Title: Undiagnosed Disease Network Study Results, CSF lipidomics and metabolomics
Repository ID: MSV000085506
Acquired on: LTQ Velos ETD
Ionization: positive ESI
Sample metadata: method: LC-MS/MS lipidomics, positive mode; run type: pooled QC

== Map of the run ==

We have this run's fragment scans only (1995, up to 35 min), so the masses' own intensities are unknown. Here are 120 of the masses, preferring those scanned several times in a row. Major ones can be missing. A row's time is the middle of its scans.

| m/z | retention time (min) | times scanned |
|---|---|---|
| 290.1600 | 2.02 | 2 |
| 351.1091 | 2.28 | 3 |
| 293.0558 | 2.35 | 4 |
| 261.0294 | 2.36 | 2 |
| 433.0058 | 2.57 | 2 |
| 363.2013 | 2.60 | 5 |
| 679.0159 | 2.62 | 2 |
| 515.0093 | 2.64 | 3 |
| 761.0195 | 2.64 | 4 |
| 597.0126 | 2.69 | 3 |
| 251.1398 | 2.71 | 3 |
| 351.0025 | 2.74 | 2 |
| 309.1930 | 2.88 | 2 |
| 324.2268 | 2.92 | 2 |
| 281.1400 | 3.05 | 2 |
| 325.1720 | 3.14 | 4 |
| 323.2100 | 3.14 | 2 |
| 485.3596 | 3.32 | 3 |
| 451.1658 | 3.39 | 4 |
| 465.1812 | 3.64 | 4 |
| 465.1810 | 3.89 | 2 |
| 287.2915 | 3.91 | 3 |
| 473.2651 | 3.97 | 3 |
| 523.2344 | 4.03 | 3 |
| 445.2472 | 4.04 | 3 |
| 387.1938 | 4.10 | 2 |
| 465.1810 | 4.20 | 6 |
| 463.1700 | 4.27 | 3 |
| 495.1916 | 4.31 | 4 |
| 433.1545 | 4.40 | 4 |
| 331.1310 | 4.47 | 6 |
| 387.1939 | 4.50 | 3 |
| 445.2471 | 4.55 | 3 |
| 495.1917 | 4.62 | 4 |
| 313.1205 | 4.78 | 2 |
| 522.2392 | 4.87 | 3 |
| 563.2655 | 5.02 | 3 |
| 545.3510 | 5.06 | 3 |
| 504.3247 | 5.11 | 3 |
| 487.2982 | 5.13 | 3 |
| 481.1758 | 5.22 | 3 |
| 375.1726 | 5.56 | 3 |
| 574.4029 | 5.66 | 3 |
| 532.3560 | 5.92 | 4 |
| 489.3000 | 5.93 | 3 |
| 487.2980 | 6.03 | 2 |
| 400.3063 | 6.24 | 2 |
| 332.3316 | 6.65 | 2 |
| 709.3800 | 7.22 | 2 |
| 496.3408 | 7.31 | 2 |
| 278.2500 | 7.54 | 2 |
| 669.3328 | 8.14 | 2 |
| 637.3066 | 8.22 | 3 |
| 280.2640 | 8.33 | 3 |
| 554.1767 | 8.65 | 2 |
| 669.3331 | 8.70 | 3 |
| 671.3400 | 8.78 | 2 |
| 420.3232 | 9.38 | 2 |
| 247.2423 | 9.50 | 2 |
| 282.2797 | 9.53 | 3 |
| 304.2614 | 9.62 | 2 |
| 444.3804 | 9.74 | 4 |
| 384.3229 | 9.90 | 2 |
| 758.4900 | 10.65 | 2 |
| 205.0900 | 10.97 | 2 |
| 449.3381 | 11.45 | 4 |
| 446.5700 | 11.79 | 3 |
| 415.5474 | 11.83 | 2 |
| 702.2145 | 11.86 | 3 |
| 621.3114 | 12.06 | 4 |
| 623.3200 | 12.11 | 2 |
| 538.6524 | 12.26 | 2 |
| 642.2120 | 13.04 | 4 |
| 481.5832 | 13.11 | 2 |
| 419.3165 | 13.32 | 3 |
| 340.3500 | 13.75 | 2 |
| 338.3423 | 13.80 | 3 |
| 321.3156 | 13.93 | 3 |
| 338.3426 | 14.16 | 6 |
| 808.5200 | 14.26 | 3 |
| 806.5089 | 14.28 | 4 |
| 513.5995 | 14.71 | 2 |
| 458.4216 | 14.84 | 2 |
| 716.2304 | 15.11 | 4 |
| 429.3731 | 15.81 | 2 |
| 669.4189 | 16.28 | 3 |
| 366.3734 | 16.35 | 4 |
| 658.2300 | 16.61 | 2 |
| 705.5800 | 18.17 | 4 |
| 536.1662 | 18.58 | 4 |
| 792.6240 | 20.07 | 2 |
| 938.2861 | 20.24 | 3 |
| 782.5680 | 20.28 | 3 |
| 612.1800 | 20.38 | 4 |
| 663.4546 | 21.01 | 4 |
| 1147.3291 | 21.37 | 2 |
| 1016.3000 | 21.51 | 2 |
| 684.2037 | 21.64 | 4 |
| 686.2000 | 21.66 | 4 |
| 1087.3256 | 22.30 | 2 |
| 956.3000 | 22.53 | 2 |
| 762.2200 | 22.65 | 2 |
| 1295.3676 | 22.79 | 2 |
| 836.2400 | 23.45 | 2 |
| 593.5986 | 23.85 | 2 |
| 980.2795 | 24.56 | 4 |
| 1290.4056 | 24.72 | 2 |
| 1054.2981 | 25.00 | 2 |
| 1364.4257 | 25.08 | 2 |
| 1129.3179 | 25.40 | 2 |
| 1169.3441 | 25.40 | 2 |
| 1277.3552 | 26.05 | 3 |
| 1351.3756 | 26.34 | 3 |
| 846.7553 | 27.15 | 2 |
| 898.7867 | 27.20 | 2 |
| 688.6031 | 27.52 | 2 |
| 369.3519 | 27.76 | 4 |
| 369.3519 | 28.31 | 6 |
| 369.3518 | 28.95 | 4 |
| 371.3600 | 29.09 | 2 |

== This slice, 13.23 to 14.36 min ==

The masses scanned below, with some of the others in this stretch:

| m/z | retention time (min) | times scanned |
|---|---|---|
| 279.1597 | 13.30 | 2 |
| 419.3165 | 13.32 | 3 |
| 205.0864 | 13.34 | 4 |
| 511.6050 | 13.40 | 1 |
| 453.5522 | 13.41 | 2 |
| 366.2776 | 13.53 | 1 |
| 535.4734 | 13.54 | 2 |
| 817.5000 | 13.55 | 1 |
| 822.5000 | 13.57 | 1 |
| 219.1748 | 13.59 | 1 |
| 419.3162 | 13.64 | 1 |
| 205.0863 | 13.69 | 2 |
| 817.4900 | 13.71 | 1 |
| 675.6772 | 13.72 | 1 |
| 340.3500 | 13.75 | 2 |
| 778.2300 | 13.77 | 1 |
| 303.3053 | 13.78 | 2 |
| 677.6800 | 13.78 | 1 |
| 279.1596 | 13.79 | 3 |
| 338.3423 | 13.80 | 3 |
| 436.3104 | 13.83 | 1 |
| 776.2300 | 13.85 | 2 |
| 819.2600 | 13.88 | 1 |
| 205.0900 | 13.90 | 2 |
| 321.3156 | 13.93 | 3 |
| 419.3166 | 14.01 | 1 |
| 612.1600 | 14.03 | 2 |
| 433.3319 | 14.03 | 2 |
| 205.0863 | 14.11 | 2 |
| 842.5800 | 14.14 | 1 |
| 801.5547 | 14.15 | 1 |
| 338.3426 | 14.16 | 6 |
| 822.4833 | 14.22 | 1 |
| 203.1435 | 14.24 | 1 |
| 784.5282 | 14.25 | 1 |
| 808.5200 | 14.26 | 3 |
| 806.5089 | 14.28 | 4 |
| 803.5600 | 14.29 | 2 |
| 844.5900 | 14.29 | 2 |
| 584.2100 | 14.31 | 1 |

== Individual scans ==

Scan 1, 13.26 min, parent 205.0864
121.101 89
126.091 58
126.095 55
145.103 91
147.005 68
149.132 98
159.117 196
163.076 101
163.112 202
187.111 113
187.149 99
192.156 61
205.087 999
Tentative composition C12H13O3+. A better scan would help confirm this.

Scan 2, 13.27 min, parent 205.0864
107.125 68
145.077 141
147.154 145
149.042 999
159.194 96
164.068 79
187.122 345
Tentative composition C12H13O3+. A better scan would help confirm this. Some main peaks are unassigned, so the spectrum may be mixed.

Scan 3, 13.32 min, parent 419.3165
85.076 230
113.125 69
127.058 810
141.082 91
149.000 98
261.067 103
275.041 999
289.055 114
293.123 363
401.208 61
Tentative composition C26H43O4+. A better scan would help confirm this. Some main peaks are unassigned, so the spectrum may be mixed.

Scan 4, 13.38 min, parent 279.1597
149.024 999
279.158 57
Ion C16H23O4+, likely [M+H]+ of C16H22O4; structure open.
Peaks: m/z 279.158 C16H23O4+ (precursor); m/z 149.024 C8H5O3+

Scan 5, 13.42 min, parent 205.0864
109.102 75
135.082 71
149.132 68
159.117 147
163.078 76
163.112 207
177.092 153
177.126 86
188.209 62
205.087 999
Tentative composition C12H13O3+. A better scan would help confirm this.

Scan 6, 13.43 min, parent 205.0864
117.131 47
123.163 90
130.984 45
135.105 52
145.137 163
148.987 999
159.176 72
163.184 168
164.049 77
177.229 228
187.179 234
Tentative composition C12H13O3+. A better scan would help confirm this. Some main peaks are unassigned, so the spectrum may be mixed.

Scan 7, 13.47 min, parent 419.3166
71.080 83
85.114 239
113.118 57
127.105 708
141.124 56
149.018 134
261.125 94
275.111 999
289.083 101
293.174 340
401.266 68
Tentative composition C26H43O4+. A better scan would help confirm this. Some main peaks are unassigned, so the spectrum may be mixed.

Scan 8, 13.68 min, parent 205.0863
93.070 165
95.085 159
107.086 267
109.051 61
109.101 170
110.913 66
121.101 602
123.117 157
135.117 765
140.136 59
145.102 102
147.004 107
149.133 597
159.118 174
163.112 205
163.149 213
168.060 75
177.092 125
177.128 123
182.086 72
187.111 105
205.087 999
Composition C12H13O3+; not identified further.

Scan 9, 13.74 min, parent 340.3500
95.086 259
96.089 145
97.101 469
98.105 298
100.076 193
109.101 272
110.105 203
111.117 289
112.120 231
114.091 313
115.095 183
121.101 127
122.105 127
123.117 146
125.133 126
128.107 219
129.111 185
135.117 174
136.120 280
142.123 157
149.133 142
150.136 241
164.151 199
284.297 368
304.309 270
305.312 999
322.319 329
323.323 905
Mass differences fit NH3 to 323.323, H2O + NH3 to 305.312. Small ions: 135.117 C10H15+, 128.107 C7H14NO+, 125.133 C9H17+, 123.117 C9H15+, 121.101 C9H13+, 111.117 C8H15+, 109.101 C8H13+, 100.076 C5H10NO+, 97.101 C7H13+, 95.086 C7H11+.

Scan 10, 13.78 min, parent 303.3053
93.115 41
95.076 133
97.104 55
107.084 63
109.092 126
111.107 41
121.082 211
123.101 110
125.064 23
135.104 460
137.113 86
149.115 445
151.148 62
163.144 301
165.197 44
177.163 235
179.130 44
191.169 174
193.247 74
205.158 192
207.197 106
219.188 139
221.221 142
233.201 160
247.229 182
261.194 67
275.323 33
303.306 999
Composition C22H39+; not identified further. A better scan would help confirm this. Some main peaks are unassigned, so the spectrum may be mixed.

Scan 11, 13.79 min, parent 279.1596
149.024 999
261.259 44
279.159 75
Tentatively Dibutyl phthalate, CCCCOC(=O)c1ccccc1C(=O)OCCCC or a related isomer (C16H22O4, [M+H]+). Likely class: Benzene and substituted derivatives.
Peaks: m/z 279.159 C16H23O4+ (precursor); m/z 149.024 C8H5O3+

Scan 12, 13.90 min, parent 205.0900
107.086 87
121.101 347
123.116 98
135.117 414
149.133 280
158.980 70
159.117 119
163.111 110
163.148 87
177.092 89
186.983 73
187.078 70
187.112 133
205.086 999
Small ions: 159.117 C12H15+.

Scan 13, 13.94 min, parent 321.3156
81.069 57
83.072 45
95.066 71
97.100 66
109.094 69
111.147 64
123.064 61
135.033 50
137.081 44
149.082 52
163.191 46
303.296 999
Tentative composition C22H41O+. Another ion of the same compound would help confirm this. Some main peaks are unassigned, so the spectrum may be mixed.

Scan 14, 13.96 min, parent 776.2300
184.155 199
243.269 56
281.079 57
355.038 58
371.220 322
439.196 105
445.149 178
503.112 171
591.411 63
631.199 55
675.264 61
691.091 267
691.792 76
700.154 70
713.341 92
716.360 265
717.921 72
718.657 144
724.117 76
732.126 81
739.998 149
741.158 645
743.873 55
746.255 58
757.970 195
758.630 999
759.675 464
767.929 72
Reads as siloxane background ion. A better scan would help confirm this.

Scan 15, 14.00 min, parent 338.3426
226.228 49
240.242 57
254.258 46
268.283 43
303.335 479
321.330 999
Tentative composition C22H44NO+. A better scan would help confirm this. Some main peaks are unassigned, so the spectrum may be mixed.

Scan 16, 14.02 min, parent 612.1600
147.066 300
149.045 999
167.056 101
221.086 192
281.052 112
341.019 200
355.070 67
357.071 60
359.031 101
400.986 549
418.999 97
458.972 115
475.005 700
Reads as siloxane background ion.

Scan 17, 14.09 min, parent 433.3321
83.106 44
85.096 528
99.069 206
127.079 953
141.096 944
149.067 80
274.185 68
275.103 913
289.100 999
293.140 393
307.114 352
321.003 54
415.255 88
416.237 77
Tentative composition C27H45O4+. A better scan would help confirm this. Some main peaks are unassigned, so the spectrum may be mixed.

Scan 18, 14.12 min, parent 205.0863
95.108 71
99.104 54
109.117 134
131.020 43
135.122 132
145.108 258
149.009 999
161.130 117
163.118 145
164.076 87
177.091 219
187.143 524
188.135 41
Tentative composition C12H13O3+. A better scan would help confirm this. Some main peaks are unassigned, so the spectrum may be mixed.

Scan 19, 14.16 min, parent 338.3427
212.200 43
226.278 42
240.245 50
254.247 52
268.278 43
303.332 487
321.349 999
Composition C22H44NO+; not identified further. A better scan would help confirm this. Some main peaks are unassigned, so the spectrum may be mixed.

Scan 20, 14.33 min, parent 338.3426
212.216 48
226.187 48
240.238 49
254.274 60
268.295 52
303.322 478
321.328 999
Composition C22H44NO+; not identified further. A better scan would help confirm this. Some main peaks are unassigned, so the spectrum may be mixed.

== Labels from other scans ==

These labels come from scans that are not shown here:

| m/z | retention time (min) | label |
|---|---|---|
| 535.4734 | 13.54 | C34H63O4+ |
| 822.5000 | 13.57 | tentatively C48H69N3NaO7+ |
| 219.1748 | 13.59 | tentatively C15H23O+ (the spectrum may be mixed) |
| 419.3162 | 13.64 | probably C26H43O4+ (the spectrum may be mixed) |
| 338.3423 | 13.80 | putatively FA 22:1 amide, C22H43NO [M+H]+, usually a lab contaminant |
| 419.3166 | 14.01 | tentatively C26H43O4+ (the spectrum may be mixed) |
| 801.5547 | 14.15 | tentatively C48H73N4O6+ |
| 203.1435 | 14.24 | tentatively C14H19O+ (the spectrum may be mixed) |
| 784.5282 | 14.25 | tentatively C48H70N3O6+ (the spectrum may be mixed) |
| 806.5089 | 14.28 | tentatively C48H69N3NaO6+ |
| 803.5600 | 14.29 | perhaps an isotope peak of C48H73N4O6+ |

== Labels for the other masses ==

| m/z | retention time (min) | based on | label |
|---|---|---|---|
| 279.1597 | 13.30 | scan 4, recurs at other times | probably C16H22O4 [M+H]+ (perhaps background, or a peak's tail) |
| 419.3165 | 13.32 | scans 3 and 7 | tentatively C26H43O4+ (the spectrum may be mixed) |
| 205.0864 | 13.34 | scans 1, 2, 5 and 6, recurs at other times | tentatively C12H13O3+ (perhaps background, or a peak's tail) |
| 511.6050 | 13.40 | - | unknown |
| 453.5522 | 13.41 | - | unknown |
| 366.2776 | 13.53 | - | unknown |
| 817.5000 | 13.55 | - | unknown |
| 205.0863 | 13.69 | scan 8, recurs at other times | probably C12H13O3+ (perhaps background, or a peak's tail) |
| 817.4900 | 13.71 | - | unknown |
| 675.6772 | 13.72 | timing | probably [2M+H]+ of the molecule that gives 338.3423 (putatively FA 22:1 amide), usually a lab contaminant |
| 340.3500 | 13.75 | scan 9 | unknown |
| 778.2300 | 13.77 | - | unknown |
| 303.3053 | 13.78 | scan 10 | probably C22H39+ (the spectrum may be mixed) |
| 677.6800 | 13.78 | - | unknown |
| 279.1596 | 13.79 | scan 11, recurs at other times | tentatively Dibutyl phthalate or an isomer, C16H22O4 [M+H]+, usually a lab contaminant (perhaps background, or a peak's tail) |
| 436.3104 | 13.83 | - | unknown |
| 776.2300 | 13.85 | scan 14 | probably a siloxane background ion |
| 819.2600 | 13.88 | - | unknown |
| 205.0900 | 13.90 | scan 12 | unknown |
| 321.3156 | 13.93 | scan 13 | tentatively C22H41O+ (the spectrum may be mixed) |
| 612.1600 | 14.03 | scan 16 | probably a siloxane background ion |
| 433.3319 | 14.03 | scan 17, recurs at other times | tentatively C27H45O4+ (the spectrum may be mixed) (perhaps background, or a peak's tail) |
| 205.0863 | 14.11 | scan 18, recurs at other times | tentatively C12H13O3+ (the spectrum may be mixed) (perhaps background, or a peak's tail) |
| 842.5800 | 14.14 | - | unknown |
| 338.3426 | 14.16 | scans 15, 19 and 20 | tentatively C22H44NO+ (the spectrum may be mixed) |
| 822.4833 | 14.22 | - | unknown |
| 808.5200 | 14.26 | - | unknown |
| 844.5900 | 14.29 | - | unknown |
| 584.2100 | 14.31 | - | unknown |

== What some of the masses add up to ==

- At 13.80 min, 2 masses probably come from one molecule, putatively FA 22:1 amide (C22H43NO), usually a lab contaminant: 338.3423 [M+H]+ and 675.6772 [2M+H]+.